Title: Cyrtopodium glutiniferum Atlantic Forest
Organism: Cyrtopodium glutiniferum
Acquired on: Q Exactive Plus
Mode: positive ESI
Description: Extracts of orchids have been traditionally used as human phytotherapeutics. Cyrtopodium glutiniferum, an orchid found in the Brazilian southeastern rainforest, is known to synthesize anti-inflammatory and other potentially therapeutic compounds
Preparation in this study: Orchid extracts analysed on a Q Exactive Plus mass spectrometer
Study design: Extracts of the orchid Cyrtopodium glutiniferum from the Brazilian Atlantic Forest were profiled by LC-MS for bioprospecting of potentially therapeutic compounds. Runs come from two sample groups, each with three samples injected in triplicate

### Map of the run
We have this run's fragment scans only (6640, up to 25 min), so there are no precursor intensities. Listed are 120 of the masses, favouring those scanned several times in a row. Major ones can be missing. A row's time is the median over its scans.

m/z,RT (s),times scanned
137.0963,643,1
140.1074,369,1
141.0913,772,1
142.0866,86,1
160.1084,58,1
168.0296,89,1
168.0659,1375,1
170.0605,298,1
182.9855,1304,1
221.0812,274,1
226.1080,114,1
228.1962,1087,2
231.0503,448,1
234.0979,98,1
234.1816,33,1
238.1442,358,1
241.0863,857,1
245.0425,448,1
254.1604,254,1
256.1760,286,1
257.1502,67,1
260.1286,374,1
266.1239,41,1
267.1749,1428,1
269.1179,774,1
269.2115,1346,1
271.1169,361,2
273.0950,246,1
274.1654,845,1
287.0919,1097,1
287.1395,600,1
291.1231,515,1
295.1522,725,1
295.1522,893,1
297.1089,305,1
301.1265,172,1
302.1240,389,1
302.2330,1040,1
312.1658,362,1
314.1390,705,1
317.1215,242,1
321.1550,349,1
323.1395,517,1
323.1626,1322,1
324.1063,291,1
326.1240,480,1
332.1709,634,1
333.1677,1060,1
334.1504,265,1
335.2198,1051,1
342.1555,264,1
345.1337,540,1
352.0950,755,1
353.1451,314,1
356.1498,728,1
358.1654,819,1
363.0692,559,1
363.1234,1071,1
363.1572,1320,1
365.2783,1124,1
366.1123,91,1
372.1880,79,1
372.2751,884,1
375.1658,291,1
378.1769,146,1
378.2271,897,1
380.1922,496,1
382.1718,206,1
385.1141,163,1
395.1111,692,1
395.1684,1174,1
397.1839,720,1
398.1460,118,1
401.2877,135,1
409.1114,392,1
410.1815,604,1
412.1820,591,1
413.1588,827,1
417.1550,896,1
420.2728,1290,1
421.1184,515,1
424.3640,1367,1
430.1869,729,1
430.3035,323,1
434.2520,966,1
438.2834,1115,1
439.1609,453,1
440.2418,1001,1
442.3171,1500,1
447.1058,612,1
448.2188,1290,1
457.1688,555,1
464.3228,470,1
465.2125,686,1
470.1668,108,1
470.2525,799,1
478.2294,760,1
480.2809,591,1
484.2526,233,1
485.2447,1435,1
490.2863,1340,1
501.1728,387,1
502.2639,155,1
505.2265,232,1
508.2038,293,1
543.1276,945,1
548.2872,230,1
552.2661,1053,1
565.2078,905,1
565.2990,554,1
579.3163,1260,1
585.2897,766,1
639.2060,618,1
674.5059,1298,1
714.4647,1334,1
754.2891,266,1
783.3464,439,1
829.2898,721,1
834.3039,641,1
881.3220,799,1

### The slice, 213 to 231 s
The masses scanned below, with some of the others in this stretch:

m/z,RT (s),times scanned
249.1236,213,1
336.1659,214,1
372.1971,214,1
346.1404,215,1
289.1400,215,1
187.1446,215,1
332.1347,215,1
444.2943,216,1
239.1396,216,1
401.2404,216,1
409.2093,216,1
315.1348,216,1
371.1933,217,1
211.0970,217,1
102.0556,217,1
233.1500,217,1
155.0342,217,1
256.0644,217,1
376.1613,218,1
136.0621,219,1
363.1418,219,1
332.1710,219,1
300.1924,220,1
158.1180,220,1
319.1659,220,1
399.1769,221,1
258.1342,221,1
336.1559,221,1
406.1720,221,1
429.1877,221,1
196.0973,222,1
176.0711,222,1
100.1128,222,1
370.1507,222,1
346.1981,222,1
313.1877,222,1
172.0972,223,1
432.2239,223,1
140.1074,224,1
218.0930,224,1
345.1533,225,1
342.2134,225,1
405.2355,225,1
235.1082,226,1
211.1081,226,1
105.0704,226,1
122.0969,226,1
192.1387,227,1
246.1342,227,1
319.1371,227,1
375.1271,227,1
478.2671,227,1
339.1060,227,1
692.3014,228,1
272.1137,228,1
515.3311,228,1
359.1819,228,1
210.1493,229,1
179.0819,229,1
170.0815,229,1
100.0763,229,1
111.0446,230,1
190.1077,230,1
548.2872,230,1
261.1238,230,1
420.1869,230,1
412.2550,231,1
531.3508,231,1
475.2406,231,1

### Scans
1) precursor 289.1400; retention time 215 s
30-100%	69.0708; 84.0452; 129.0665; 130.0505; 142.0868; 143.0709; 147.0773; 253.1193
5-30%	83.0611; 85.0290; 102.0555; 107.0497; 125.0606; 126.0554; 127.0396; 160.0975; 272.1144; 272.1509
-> C12H21N2O6+; most likely C12H20N2O6 as [M+H]+. No structure assigned. Confidence 0.99.
Annotated peaks: m/z 69.0708 C5H9+ | m/z 83.0611 C4H7N2+ | m/z 84.0452 C4H6NO+ | m/z 85.0290 C4H5O2+ | m/z 102.0555 C4H8NO2+ (loss of C8H13NO4) | m/z 107.0497 C7H7O+ (loss of C5H14N2O5) | m/z 125.0606 C7H9O2+ (loss of C5H12N2O4) | m/z 126.0554 C6H8NO2+ (loss of C6H13NO4) | m/z 127.0396 C6H7O3+ (loss of C6H14N2O3) | m/z 129.0665 C5H9N2O2+ (loss of C7H12O4) | m/z 130.0505 C5H8NO3+ (loss of C7H13NO3) | m/z 142.0868 C7H12NO2+ (loss of C5H9NO4) | m/z 143.0709 C7H11O3+ (loss of C5H10N2O3) | m/z 147.0773 C5H11N2O3+ (loss of C7H10O3) | m/z 160.0975 C7H14NO3+ (loss of C5H7NO3) | m/z 253.1193 C12H17N2O4+ (loss of 2 H2O) | m/z 272.1144 C12H18NO6+ (loss of NH3)
Ranked candidates for C12H20N2O6 [M+H]+: 7-[(4-amino-1-carboxy-4-oxobutyl)amino]-7-oxoheptanoic acid, NC(=O)CCC(NC(=O)CCCCCC(=O)O)C(=O)O (in silico) (12%) | other (88%)

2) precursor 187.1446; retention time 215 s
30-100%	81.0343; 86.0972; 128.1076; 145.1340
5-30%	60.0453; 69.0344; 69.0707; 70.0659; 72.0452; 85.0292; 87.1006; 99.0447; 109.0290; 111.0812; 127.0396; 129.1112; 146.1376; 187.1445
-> C9H19N2O2+; most likely C9H18N2O2 as [M+H]+. No structure assigned. Confidence 0.98.
Annotated peaks: m/z 60.0453 C2H6NO+ (loss of C7H13NO) | m/z 69.0344 C4H5O+ (loss of C5H14N2O) | m/z 69.0707 C5H9+ (loss of C4H10N2O2) | m/z 70.0659 C4H8N+ (loss of C5H11NO2) | m/z 72.0452 C3H6NO+ (loss of C6H13NO) | m/z 81.0343 C5H5O+ | m/z 85.0292 C4H5O2+ (loss of C5H14N2) | m/z 86.0972 C5H12N+ (loss of C4H7NO2) | m/z 99.0447 C5H7O2+ (loss of C4H12N2) | m/z 111.0812 C7H11O+ (loss of C2H8N2O) | m/z 128.1076 C7H14NO+ (loss of C2H5NO) | m/z 145.1340 C7H17N2O+ (loss of C2H2O) | m/z 187.1445 C9H19N2O2+ precursor

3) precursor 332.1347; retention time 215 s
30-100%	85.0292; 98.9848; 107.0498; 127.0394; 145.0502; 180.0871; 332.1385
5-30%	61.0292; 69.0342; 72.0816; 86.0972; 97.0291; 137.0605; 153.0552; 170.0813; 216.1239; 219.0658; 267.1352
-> Composition C14H22NO8+; not identified further. Confidence 1.00.
Annotated peaks: m/z 61.0292 C2H5O2+ | m/z 69.0342 C4H5O+ | m/z 85.0292 C4H5O2+ | m/z 97.0291 C5H5O2+ | m/z 107.0498 C7H7O+ | m/z 127.0394 C6H7O3+ | m/z 137.0605 C8H9O2+ (loss of C6H13NO6) | m/z 145.0502 C6H9O4+ (loss of C8H13NO4) | m/z 153.0552 C8H9O3+ (loss of C6H13NO5) | m/z 170.0813 C8H12NO3+ (loss of C6H10O5) | m/z 180.0871 C6H14NO5+ (loss of C8H8O3) | m/z 216.1239 C10H18NO4+ (loss of C4H4O4) | m/z 219.0658 C12H11O4+ | m/z 332.1385 C14H22NO8+ precursor

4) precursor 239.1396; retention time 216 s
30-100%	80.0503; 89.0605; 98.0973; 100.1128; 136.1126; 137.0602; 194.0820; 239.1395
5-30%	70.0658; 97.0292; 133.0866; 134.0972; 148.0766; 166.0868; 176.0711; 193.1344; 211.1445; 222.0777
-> Ion formula probably C12H19N2O3+. Confidence 0.77.
Annotated peaks: m/z 70.0658 C4H8N+ (loss of C8H11NO3) | m/z 80.0503 C5H6N+ (loss of C7H13NO3) | m/z 97.0292 C5H5O2+ (loss of C7H14N2O) | m/z 98.0973 C6H12N+ (loss of C6H7NO3) | m/z 100.1128 C6H14N+ (loss of C6H5NO3) | m/z 134.0972 C9H12N+ (loss of C3H7NO3) | m/z 136.1126 C9H14N+ (loss of C3H5NO3) | m/z 137.0602 C8H9O2+ (loss of C4H10N2O) | m/z 148.0766 C9H10NO+ (loss of C3H9NO2) | m/z 166.0868 C9H12NO2+ (loss of C3H7NO) | m/z 176.0711 C10H10NO2+ | m/z 193.1344 C11H17N2O+ (loss of CH2O2) | m/z 194.0820 C10H12NO3+ (loss of C2H7N) | m/z 211.1445 C11H19N2O2+ (loss of CO) | m/z 239.1395 C12H19N2O3+ precursor

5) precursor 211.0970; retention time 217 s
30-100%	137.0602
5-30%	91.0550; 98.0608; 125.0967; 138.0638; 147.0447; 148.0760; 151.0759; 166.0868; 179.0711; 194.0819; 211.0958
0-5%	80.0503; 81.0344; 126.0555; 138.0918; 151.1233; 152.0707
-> C11H15O4+; most likely C11H14O4 as [M+H]+. No structure assigned. Confidence 0.94.
Annotated peaks: m/z 81.0344 C5H5O+ (loss of C6H10O3) | m/z 91.0550 C7H7+ (loss of C4H8O4) | m/z 125.0967 C8H13O+ (loss of C3H2O3) | m/z 137.0602 C8H9O2+ (loss of C3H6O2) | m/z 147.0447 C9H7O2+ | m/z 151.0759 C9H11O2+ (loss of C2H4O2) | m/z 179.0711 C10H11O3+ (loss of CH4O) | m/z 211.0958 C11H15O4+ precursor
Ranked candidates for C11H14O4 [M+H]+: COC(=O)CCc1ccc(O)c(OC)c1 (14%) | other (86%)

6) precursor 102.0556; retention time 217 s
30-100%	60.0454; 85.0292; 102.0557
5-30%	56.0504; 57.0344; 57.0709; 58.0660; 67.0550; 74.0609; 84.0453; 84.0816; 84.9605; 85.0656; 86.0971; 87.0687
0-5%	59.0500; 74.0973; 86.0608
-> Composition C4H8NO2+; not identified further. Confidence 0.99.
Annotated peaks: m/z 56.0504 C3H6N+ (loss of CH2O2) | m/z 57.0344 C3H5O+ (loss of CH3NO) | m/z 58.0660 C3H8N+ (loss of CO2) | m/z 59.0500 C3H7O+ (loss of HNCO) | m/z 60.0454 C2H6NO+ (loss of C2H2O) | m/z 74.0609 C3H8NO+ (loss of CO) | m/z 84.0453 C4H6NO+ (loss of H2O) | m/z 85.0292 C4H5O2+ (loss of NH3) | m/z 102.0557 C4H8NO2+ precursor

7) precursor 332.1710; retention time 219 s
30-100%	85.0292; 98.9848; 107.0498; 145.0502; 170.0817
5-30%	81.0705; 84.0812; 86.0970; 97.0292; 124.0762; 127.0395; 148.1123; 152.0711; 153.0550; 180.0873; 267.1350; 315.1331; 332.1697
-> Composition C15H26NO7+; not identified further. Confidence 0.99.
Annotated peaks: m/z 81.0705 C6H9+ | m/z 85.0292 C4H5O2+ | m/z 97.0292 C5H5O2+ | m/z 107.0498 C7H7O+ | m/z 127.0395 C6H7O3+ | m/z 145.0502 C6H9O4+ (loss of C9H17NO3) | m/z 152.0711 C8H10NO2+ (loss of C7H16O5) | m/z 153.0550 C8H9O3+ (loss of C7H17NO4) | m/z 170.0817 C8H12NO3+ (loss of C7H14O4) | m/z 180.0873 C6H14NO5+ (loss of C9H12O2) | m/z 332.1697 C15H26NO7+ precursor

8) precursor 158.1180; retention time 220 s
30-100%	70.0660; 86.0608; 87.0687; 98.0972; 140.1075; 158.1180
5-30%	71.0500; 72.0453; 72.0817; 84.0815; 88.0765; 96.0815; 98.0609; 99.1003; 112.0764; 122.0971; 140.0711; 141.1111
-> C8H16NO2+; most likely C8H15NO2 as [M+H]+. No structure assigned. Confidence 0.74.
Annotated peaks: m/z 70.0660 C4H8N+ (loss of C4H8O2) | m/z 71.0500 C4H7O+ (loss of C4H9NO) | m/z 72.0453 C3H6NO+ (loss of C5H10O) | m/z 72.0817 C4H10N+ (loss of C4H6O2) | m/z 84.0815 C5H10N+ (loss of C3H6O2) | m/z 86.0608 C4H8NO+ (loss of C4H8O) | m/z 88.0765 C4H10NO+ (loss of C4H6O) | m/z 96.0815 C6H10N+ (loss of C2H6O2) | m/z 98.0609 C5H8NO+ (loss of C3H8O) | m/z 98.0972 C6H12N+ (loss of C2H4O2) | m/z 112.0764 C6H10NO+ (loss of C2H6O) | m/z 122.0971 C8H12N+ (loss of 2 H2O) | m/z 140.1075 C8H14NO+ (loss of H2O) | m/z 158.1180 C8H16NO2+ precursor

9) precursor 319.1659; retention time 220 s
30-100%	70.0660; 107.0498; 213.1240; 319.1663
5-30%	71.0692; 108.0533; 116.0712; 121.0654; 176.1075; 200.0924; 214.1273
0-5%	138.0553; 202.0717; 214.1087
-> C17H23N2O4+; most likely C17H22N2O4 as [M+H]+. No structure assigned. Confidence 0.97. Class: Carboxylic acids and derivatives.
Annotated peaks: m/z 70.0660 C4H8N+ | m/z 107.0498 C7H7O+ | m/z 116.0712 C5H10NO2+ | m/z 121.0654 C8H9O+ (loss of C9H14N2O3) | m/z 176.1075 C11H14NO+ (loss of C6H9NO3) | m/z 200.0924 C9H14NO4+ (loss of C8H9N) | m/z 213.1240 C10H17N2O3+ (loss of C7H6O) | m/z 319.1663 C17H23N2O4+ precursor

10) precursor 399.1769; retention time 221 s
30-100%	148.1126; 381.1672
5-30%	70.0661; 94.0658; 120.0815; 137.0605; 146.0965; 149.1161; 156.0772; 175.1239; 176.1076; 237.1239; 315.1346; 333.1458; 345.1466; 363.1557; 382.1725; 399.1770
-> Ion C18H27N2O8+; neutral C18H26N2O8, RDBE 7; structure open.
Annotated peaks: m/z 70.0661 C4H8N+ | m/z 94.0658 C6H8N+ | m/z 120.0815 C8H10N+ | m/z 137.0605 C8H9O2+ | m/z 146.0965 C10H12N+ | m/z 148.1126 C10H14N+ | m/z 175.1239 C11H15N2+ | m/z 176.1076 C11H14NO+ | m/z 237.1239 C12H17N2O3+ (loss of C6H10O5) | m/z 315.1346 C17H19N2O4+ | m/z 333.1458 C17H21N2O5+ | m/z 345.1466 C18H21N2O5+ (loss of 3 H2O) | m/z 381.1672 C18H25N2O7+ (loss of H2O) | m/z 399.1770 C18H27N2O8+ precursor

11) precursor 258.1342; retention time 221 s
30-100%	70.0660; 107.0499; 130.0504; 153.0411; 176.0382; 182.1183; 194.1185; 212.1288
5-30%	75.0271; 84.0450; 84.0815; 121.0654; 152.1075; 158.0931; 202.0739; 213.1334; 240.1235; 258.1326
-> C12H20NO5+; most likely C12H19NO5 as [M+H]+. No structure assigned. Confidence 0.91.
Annotated peaks: m/z 70.0660 C4H8N+ (loss of C8H12O5) | m/z 84.0450 C4H6NO+ (loss of C8H14O4) | m/z 84.0815 C5H10N+ (loss of C7H10O5) | m/z 107.0499 C7H7O+ (loss of C5H13NO4) | m/z 121.0654 C8H9O+ (loss of C4H11NO4) | m/z 130.0504 C5H8NO3+ (loss of C7H12O2) | m/z 152.1075 C9H14NO+ (loss of C3H6O4) | m/z 182.1183 C10H16NO2+ (loss of C2H4O3) | m/z 194.1185 C11H16NO2+ (loss of CH2O2 + H2O) | m/z 212.1288 C11H18NO3+ (loss of CH2O2) | m/z 240.1235 C12H18NO4+ (loss of H2O) | m/z 258.1326 C12H20NO5+ precursor
Ranked candidates for C12H19NO5 [M+H]+: 2-(cyclohexanecarbonylamino)pentanedioic acid, O=C(O)CCC(NC(=O)C1CCCCC1)C(=O)O (12%) | other (88%)

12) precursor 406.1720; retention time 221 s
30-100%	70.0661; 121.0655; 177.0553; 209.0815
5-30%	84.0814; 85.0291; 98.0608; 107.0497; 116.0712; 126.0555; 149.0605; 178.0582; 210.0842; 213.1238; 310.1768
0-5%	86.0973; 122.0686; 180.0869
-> Composition C17H28NO10+; not identified further. Confidence 1.00.
Annotated peaks: m/z 85.0291 C4H5O2+ | m/z 107.0497 C7H7O+ | m/z 121.0655 C8H9O+ | m/z 149.0605 C9H9O2+ | m/z 177.0553 C10H9O3+ | m/z 180.0869 C6H14NO5+ | m/z 209.0815 C11H13O4+ (loss of C6H15NO6)

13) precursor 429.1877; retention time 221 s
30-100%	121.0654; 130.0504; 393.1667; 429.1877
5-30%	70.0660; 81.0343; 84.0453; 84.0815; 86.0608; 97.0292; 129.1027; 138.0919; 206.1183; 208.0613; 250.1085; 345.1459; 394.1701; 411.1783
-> C19H29N2O9+; most likely C19H28N2O9 as [M+H]+. No structure assigned. Confidence 0.96.
Annotated peaks: m/z 70.0660 C4H8N+ | m/z 81.0343 C5H5O+ | m/z 84.0453 C4H6NO+ | m/z 84.0815 C5H10N+ | m/z 86.0608 C4H8NO+ | m/z 97.0292 C5H5O2+ | m/z 121.0654 C8H9O+ | m/z 129.1027 C6H13N2O+ | m/z 130.0504 C5H8NO3+ | m/z 138.0919 C8H12NO+ | m/z 206.1183 C12H16NO2+ | m/z 208.0613 C10H10NO4+ | m/z 250.1085 C13H16NO4+ (loss of C6H13NO5) | m/z 345.1459 C18H21N2O5+ | m/z 393.1667 C19H25N2O7+ (loss of 2 H2O) | m/z 411.1783 C19H27N2O8+ (loss of H2O) | m/z 429.1877 C19H29N2O9+ precursor

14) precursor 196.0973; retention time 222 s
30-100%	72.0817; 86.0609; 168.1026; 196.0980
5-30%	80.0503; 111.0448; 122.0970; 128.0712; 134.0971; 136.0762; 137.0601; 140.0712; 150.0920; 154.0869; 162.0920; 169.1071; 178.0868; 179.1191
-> Composition C10H14NO3+; not identified further. Confidence 1.00.
Annotated peaks: m/z 72.0817 C4H10N+ (loss of C6H4O3) | m/z 80.0503 C5H6N+ (loss of C5H8O3) | m/z 86.0609 C4H8NO+ (loss of C6H6O2) | m/z 111.0448 C6H7O2+ (loss of C4H7NO) | m/z 122.0970 C8H12N+ (loss of C2H2O3) | m/z 128.0712 C6H10NO2+ (loss of C4H4O) | m/z 134.0971 C9H12N+ (loss of CH2O3) | m/z 136.0762 C8H10NO+ (loss of C2H4O2) | m/z 137.0601 C8H9O2+ (loss of C2H5NO) | m/z 140.0712 C7H10NO2+ (loss of C3H4O) | m/z 150.0920 C9H12NO+ (loss of CH2O2) | m/z 154.0869 C8H12NO2+ (loss of C2H2O) | m/z 168.1026 C9H14NO2+ (loss of CO) | m/z 178.0868 C10H12NO2+ (loss of H2O) | m/z 196.0980 C10H14NO3+ precursor

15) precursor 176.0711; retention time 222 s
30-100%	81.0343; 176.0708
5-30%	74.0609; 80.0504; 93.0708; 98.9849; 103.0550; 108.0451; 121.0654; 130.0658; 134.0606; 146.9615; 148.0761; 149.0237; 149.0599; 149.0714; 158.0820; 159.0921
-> Composition C10H10NO2+; not identified further. Confidence 0.99.
Annotated peaks: m/z 80.0504 C5H6N+ (loss of C5H4O2) | m/z 81.0343 C5H5O+ (loss of C5H5NO) | m/z 93.0708 C7H9+ (loss of C3HNO2) | m/z 103.0550 C8H7+ (loss of C2H3NO2) | m/z 108.0451 C6H6NO+ (loss of C4H4O) | m/z 121.0654 C8H9O+ (loss of C2HNO) | m/z 130.0658 C9H8N+ (loss of CH2O2) | m/z 134.0606 C8H8NO+ (loss of C2H2O) | m/z 148.0761 C9H10NO+ (loss of CO) | m/z 149.0599 C9H9O2+ (loss of HCN) | m/z 176.0708 C10H10NO2+ precursor

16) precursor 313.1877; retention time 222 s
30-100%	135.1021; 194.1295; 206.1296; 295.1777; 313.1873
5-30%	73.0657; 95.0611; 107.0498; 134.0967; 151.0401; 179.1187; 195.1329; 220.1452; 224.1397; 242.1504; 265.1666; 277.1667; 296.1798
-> Ion formula probably C14H25N4O4+. Confidence 0.65.
Annotated peaks: m/z 73.0657 C4H9O+ | m/z 95.0611 C5H7N2+ | m/z 107.0498 C7H7O+ | m/z 134.0967 C9H12N+ (loss of C5H13N3O4) | m/z 135.1021 C6H15O3+ (loss of C8H10N4O) | m/z 151.0401 C8H7O3+ (loss of C6H18N4O) | m/z 179.1187 C10H15N2O+ (loss of C4H10N2O3) | m/z 194.1295 C10H16N3O+ (loss of C4H9NO3) | m/z 206.1296 C11H16N3O+ (loss of C3H9NO3) | m/z 220.1452 C12H18N3O+ (loss of C2H7NO3) | m/z 224.1397 C11H18N3O2+ (loss of C3H7NO2) | m/z 242.1504 C11H20N3O3+ (loss of C3H5NO) | m/z 265.1666 C13H21N4O2+ (loss of CH4O2) | m/z 277.1667 C14H21N4O2+ (loss of 2 H2O) | m/z 295.1777 C14H23N4O3+ (loss of H2O) | m/z 313.1873 C14H25N4O4+ precursor

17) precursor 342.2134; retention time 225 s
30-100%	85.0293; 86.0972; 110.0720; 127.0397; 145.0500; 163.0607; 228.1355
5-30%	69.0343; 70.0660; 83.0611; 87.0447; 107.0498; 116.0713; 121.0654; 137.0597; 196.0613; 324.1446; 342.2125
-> Ion formula probably C14H32NO8+. This ion alone may not settle the call. Confidence 0.58.
Annotated peaks: m/z 69.0343 C4H5O+ | m/z 70.0660 C4H8N+ | m/z 85.0293 C4H5O2+ | m/z 86.0972 C5H12N+ | m/z 87.0447 C4H7O2+ | m/z 107.0498 C7H7O+ | m/z 116.0713 C5H10NO2+ | m/z 121.0654 C8H9O+ | m/z 127.0397 C6H7O3+ | m/z 137.0597 C8H9O2+ | m/z 145.0500 C6H9O4+ | m/z 163.0607 C6H11O5+ | m/z 342.2125 C14H32NO8+ precursor

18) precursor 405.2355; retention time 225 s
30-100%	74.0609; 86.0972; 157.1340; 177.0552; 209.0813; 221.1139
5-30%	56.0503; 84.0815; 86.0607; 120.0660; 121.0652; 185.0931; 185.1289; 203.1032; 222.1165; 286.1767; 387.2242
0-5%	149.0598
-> C17H33N4O7+; most likely C17H32N4O7 as [M+H]+. No structure assigned. Confidence 1.00.
Annotated peaks: m/z 56.0503 C3H6N+ | m/z 74.0609 C3H8NO+ | m/z 84.0815 C5H10N+ | m/z 86.0607 C4H8NO+ | m/z 86.0972 C5H12N+ | m/z 120.0660 C4H10NO3+ | m/z 121.0652 C8H9O+ | m/z 149.0598 C9H9O2+ | m/z 157.1340 C8H17N2O+ | m/z 177.0552 C10H9O3+ | m/z 185.0931 C8H13N2O3+ | m/z 185.1289 C9H17N2O2+ | m/z 203.1032 C8H15N2O4+ | m/z 209.0813 C11H13O4+ | m/z 221.1139 C8H17N2O5+ (loss of C9H16N2O2) | m/z 286.1767 C13H24N3O4+ (loss of C4H9NO3)

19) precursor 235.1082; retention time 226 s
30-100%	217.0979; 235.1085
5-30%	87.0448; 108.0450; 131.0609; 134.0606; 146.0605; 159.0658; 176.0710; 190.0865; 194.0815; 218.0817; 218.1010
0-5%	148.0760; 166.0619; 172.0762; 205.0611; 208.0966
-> Composition C12H15N2O3+; not identified further. Confidence 0.98.
Annotated peaks: m/z 87.0448 C4H7O2+ (loss of C8H8N2O) | m/z 108.0450 C6H6NO+ (loss of C6H9NO2) | m/z 131.0609 C8H7N2+ (loss of C4H8O3) | m/z 134.0606 C8H8NO+ (loss of C4H7NO2) | m/z 146.0605 C9H8NO+ (loss of C3H7NO2) | m/z 148.0760 C9H10NO+ (loss of C3H5NO2) | m/z 176.0710 C10H10NO2+ (loss of C2H5NO) | m/z 190.0865 C11H12NO2+ (loss of CH3NO) | m/z 194.0815 C10H12NO3+ (loss of C2H3N) | m/z 217.0979 C12H13N2O2+ (loss of H2O) | m/z 218.0817 C12H12NO3+ (loss of NH3) | m/z 235.1085 C12H15N2O3+ precursor

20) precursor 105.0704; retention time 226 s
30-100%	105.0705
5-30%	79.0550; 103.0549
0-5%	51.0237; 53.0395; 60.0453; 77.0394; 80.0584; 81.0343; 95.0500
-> Composition C8H9+; not identified further. Possibly formed in the source. Confidence 1.00.
Annotated peaks: m/z 53.0395 C4H5+ (loss of C4H4) | m/z 79.0550 C6H7+ (loss of C2H2) | m/z 105.0705 C8H9+ precursor

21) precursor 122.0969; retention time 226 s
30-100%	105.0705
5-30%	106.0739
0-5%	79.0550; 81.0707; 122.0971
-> Composition C8H12N+; not identified further. Confidence 1.00. Class: Benzene and substituted derivatives.
Annotated peaks: m/z 105.0705 C8H9+ (loss of NH3) | m/z 122.0971 C8H12N+ precursor

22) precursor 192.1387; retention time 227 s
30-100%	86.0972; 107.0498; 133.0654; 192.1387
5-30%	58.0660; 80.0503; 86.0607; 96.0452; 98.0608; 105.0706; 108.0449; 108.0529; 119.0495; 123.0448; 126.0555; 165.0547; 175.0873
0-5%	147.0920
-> Composition C12H18NO+; not identified further. Confidence 0.98.
Annotated peaks: m/z 58.0660 C3H8N+ (loss of C9H10O) | m/z 80.0503 C5H6N+ (loss of C7H12O) | m/z 86.0607 C4H8NO+ (loss of C8H10) | m/z 86.0972 C5H12N+ (loss of C7H6O) | m/z 96.0452 C5H6NO+ (loss of C7H12) | m/z 98.0608 C5H8NO+ (loss of C7H10) | m/z 105.0706 C8H9+ (loss of C4H9NO) | m/z 107.0498 C7H7O+ (loss of C5H11N) | m/z 108.0449 C6H6NO+ (loss of C6H12) | m/z 119.0495 C8H7O+ (loss of C4H11N) | m/z 133.0654 C9H9O+ (loss of C3H9N) | m/z 192.1387 C12H18NO+ precursor

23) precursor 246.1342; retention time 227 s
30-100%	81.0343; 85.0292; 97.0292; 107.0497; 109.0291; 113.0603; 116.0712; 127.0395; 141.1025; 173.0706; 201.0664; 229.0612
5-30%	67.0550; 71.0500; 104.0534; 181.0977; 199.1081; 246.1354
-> Ion formula probably C11H20NO5+. This ion alone may not settle the call. Confidence 0.89.
Annotated peaks: m/z 67.0550 C5H7+ (loss of C6H13NO5) | m/z 71.0500 C4H7O+ (loss of C7H13NO4) | m/z 81.0343 C5H5O+ (loss of C6H15NO4) | m/z 85.0292 C4H5O2+ (loss of C7H15NO3) | m/z 97.0292 C5H5O2+ (loss of C6H15NO3) | m/z 107.0497 C7H7O+ | m/z 109.0291 C6H5O2+ | m/z 113.0603 C6H9O2+ (loss of C5H11NO3) | m/z 116.0712 C5H10NO2+ (loss of C6H10O3) | m/z 127.0395 C6H7O3+ (loss of C5H13NO2) | m/z 246.1354 C11H20NO5+ precursor

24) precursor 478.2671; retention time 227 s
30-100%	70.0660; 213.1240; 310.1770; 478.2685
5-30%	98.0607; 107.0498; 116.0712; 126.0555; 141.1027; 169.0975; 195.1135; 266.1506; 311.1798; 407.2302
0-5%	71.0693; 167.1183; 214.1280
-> C23H36N5O6+; most likely C23H35N5O6 as [M+H]+. No structure assigned. Confidence 1.00.
Annotated peaks: m/z 70.0660 C4H8N+ | m/z 98.0607 C5H8NO+ | m/z 107.0498 C7H7O+ | m/z 116.0712 C5H10NO2+ | m/z 126.0555 C6H8NO2+ | m/z 141.1027 C7H13N2O+ | m/z 169.0975 C8H13N2O2+ | m/z 195.1135 C10H15N2O2+ | m/z 213.1240 C10H17N2O3+ | m/z 266.1506 C13H20N3O3+ | m/z 310.1770 C15H24N3O4+ (loss of C8H12N2O2) | m/z 407.2302 C20H31N4O5+ (loss of C3H5NO) | m/z 478.2685 C23H36N5O6+ precursor
Ranked candidates for C23H35N5O6 [M+H]+: CC(N)C(=O)N1CCCC1C(=O)N1CCCC1C(=O)N1CCCC1C(=O)N1CCCC1C(=O)O (52%) | other (48%)

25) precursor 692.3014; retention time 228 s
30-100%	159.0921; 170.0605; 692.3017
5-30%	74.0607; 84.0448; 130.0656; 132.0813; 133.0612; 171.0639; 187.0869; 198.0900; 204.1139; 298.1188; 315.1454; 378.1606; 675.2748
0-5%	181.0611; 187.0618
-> C29H42N9O11+; most likely C29H41N9O11 as [M+H]+. No structure assigned. Confidence 0.99.
Annotated peaks: m/z 74.0607 C3H8NO+ | m/z 84.0448 C4H6NO+ | m/z 130.0656 C9H8N+ | m/z 132.0813 C9H10N+ | m/z 133.0612 C4H9N2O3+ | m/z 159.0921 C10H11N2+ | m/z 170.0605 C11H8NO+ | m/z 181.0611 C8H9N2O3+ | m/z 187.0869 C11H11N2O+ | m/z 204.1139 C11H14N3O+ | m/z 315.1454 C15H23O7+ | m/z 675.2748 C29H39N8O11+ (loss of NH3) | m/z 692.3017 C29H42N9O11+ precursor

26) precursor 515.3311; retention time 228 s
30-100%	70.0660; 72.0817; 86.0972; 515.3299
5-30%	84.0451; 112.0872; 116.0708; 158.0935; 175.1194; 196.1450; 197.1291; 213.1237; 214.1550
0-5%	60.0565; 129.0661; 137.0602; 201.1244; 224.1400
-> C22H43N8O6+; most likely C22H42N8O6 as [M+H]+. No structure assigned. Confidence 0.93.
Annotated peaks: m/z 70.0660 C4H8N+ | m/z 72.0817 C4H10N+ | m/z 84.0451 C4H6NO+ | m/z 86.0972 C5H12N+ | m/z 112.0872 C5H10N3+ | m/z 116.0708 C5H10NO2+ | m/z 129.0661 C5H9N2O2+ | m/z 137.0602 C8H9O2+ | m/z 158.0935 C6H12N3O2+ | m/z 175.1194 C6H15N4O2+ | m/z 196.1450 C10H18N3O+ | m/z 197.1291 C10H17N2O2+ | m/z 201.1244 C9H17N2O3+ | m/z 213.1237 C10H17N2O3+ | m/z 224.1400 C11H18N3O2+ | m/z 515.3299 C22H43N8O6+ precursor

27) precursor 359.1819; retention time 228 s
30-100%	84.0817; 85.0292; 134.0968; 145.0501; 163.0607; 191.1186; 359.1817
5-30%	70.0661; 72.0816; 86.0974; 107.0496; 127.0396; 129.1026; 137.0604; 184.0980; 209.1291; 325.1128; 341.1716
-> C16H27N2O7+; most likely C16H26N2O7 as [M+H]+. No structure assigned. Confidence 0.84.
Annotated peaks: m/z 70.0661 C4H8N+ | m/z 72.0816 C4H10N+ | m/z 84.0817 C5H10N+ | m/z 85.0292 C4H5O2+ | m/z 86.0974 C5H12N+ | m/z 107.0496 C7H7O+ | m/z 127.0396 C6H7O3+ | m/z 129.1026 C6H13N2O+ | m/z 134.0968 C9H12N+ | m/z 137.0604 C8H9O2+ | m/z 145.0501 C6H9O4+ | m/z 163.0607 C6H11O5+ (loss of C10H16N2O2) | m/z 184.0980 C9H14NO3+ (loss of C7H13NO4) | m/z 191.1186 C11H15N2O+ (loss of C5H12O6) | m/z 209.1291 C11H17N2O2+ (loss of C5H10O5) | m/z 341.1716 C16H25N2O6+ (loss of H2O) | m/z 359.1817 C16H27N2O7+ precursor

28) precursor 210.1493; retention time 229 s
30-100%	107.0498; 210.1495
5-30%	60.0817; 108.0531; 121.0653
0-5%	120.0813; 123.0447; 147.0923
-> Composition C12H20NO2+; not identified further. Confidence 1.00.
Annotated peaks: m/z 60.0817 C3H10N+ (loss of C9H10O2) | m/z 107.0498 C7H7O+ (loss of C5H13NO) | m/z 121.0653 C8H9O+ (loss of C4H11NO) | m/z 210.1495 C12H20NO2+ precursor
Ranked candidates for C12H20NO2 [M]+: 2-[(4-hydroxyphenyl)methoxy]ethyl-trimethylazanium, C[N+](C)(C)CCOCc1ccc(O)cc1 (7%) | C[N+](C)(C)CC(O)Cc1ccc(O)cc1 (in silico) (5%) | other (88%)

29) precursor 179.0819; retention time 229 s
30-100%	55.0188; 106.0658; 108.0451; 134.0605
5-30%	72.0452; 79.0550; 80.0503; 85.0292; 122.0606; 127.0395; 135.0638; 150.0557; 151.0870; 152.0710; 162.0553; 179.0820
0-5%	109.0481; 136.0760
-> Composition C9H11N2O2+; not identified further. Confidence 0.99.
Annotated peaks: m/z 55.0188 C3H3O+ (loss of C6H8N2O) | m/z 72.0452 C3H6NO+ (loss of C6H5NO) | m/z 79.0550 C6H7+ (loss of C3H4N2O2) | m/z 80.0503 C5H6N+ (loss of C4H5NO2) | m/z 85.0292 C4H5O2+ (loss of C5H6N2) | m/z 106.0658 C7H8N+ (loss of C2H3NO2) | m/z 108.0451 C6H6NO+ (loss of C3H5NO) | m/z 122.0606 C7H8NO+ (loss of C2H3NO) | m/z 134.0605 C8H8NO+ (loss of CH3NO) | m/z 136.0760 C8H10NO+ (loss of HNCO) | m/z 150.0557 C8H8NO2+ (loss of CH3N) | m/z 151.0870 C8H11N2O+ (loss of CO) | m/z 152.0710 C8H10NO2+ (loss of HCN) | m/z 162.0553 C9H8NO2+ (loss of NH3) | m/z 179.0820 C9H11N2O2+ precursor

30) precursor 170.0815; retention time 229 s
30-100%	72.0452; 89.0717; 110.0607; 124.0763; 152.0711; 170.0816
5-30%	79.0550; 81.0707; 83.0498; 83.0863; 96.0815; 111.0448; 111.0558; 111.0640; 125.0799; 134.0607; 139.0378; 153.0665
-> Composition C8H12NO3+; not identified further. Confidence 0.99.
Annotated peaks: m/z 72.0452 C3H6NO+ (loss of C5H6O2) | m/z 79.0550 C6H7+ (loss of C2H5NO3) | m/z 81.0707 C6H9+ (loss of C2H3NO3) | m/z 83.0498 C5H7O+ (loss of C3H5NO2) | m/z 83.0863 C6H11+ (loss of C2HNO3) | m/z 96.0815 C6H10N+ (loss of C2H2O3) | m/z 110.0607 C6H8NO+ (loss of C2H4O2) | m/z 111.0448 C6H7O2+ (loss of C2H5NO) | m/z 124.0763 C7H10NO+ (loss of CH2O2) | m/z 134.0607 C8H8NO+ (loss of 2 H2O) | m/z 152.0711 C8H10NO2+ (loss of H2O) | m/z 170.0816 C8H12NO3+ precursor

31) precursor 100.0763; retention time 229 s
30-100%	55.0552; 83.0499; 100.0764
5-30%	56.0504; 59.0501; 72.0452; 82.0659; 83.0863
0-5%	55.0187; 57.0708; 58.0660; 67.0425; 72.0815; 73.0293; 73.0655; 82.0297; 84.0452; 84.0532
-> C5H10NO+; most likely C5H9NO as [M+H]+. No structure assigned. Confidence 0.72.
Annotated peaks: m/z 55.0187 C3H3O+ (loss of C2H7N) | m/z 55.0552 C4H7+ (loss of CH3NO) | m/z 56.0504 C3H6N+ (loss of C2H4O) | m/z 57.0708 C4H9+ (loss of HNCO) | m/z 58.0660 C3H8N+ (loss of C2H2O) | m/z 59.0501 C3H7O+ (loss of C2H3N) | m/z 72.0452 C3H6NO+ (loss of C2H4) | m/z 72.0815 C4H10N+ (loss of CO) | m/z 73.0655 C4H9O+ (loss of HCN) | m/z 82.0659 C5H8N+ (loss of H2O) | m/z 83.0499 C5H7O+ (loss of NH3) | m/z 84.0452 C4H6NO+ (loss of CH4) | m/z 100.0764 C5H10NO+ precursor

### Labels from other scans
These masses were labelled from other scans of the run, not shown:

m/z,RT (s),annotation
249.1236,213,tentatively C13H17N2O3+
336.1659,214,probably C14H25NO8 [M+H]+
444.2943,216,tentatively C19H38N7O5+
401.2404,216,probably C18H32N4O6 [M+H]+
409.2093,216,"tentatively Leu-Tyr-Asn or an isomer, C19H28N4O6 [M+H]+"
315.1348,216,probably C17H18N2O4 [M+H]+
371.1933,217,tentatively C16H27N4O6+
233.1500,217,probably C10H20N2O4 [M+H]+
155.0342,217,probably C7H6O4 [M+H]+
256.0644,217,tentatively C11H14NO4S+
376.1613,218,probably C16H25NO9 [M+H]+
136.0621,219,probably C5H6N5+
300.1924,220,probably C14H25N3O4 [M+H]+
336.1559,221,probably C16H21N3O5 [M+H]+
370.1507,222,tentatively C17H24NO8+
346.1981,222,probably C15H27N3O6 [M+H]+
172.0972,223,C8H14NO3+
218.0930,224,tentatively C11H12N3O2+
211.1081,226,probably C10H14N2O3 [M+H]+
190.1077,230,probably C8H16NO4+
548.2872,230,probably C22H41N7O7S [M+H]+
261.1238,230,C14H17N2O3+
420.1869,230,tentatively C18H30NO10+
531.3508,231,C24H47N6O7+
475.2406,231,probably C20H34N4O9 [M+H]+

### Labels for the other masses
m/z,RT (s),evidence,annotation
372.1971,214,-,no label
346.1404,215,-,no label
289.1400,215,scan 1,probably C12H20N2O6 [M+H]+
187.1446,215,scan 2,probably C9H18N2O2 [M+H]+
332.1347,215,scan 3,C14H22NO8+
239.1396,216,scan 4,tentatively C12H19N2O3+
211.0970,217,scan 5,probably C11H14O4 [M+H]+
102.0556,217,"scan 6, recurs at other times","C4H8NO2+ (perhaps background, or a peak's tail)"
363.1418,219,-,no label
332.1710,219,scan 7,C15H26NO7+
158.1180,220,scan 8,probably C8H15NO2 [M+H]+
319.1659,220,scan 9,probably C17H22N2O4 [M+H]+
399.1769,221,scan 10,C18H27N2O8+
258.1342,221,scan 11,probably C12H19NO5 [M+H]+
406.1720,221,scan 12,C17H28NO10+
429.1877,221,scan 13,probably C19H28N2O9 [M+H]+
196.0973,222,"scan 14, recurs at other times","C10H14NO3+ (perhaps background, or a peak's tail)"
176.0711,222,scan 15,C10H10NO2+
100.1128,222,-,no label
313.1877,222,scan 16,tentatively C14H25N4O4+
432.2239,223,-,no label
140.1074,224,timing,probably [M+H-H2O]+ of the molecule that gives 158.1180 (C8H15NO2)
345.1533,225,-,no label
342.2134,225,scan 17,tentatively C14H32NO8+
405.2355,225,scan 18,probably C17H32N4O7 [M+H]+
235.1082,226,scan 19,C12H15N2O3+
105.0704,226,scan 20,C8H9+
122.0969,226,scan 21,C8H12N+
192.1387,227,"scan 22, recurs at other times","C12H18NO+ (perhaps background, or a peak's tail)"
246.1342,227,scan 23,tentatively C11H20NO5+
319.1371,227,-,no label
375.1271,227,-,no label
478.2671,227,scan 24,probably C23H35N5O6 [M+H]+
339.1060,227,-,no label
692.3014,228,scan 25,probably C29H41N9O11 [M+H]+
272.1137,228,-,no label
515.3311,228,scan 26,probably C22H42N8O6 [M+H]+
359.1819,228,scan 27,probably C16H26N2O7 [M+H]+
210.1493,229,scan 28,C12H20NO2+
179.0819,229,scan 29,C9H11N2O2+
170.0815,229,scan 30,C8H12NO3+
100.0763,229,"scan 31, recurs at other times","probably C5H9NO [M+H]+ (perhaps background, or a peak's tail)"
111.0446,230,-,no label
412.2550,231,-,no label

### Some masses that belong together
- At 220 s, 2 masses probably come from one molecule, C8H15NO2: 158.1180 [M+H]+ and 140.1074 [M+H-H2O]+.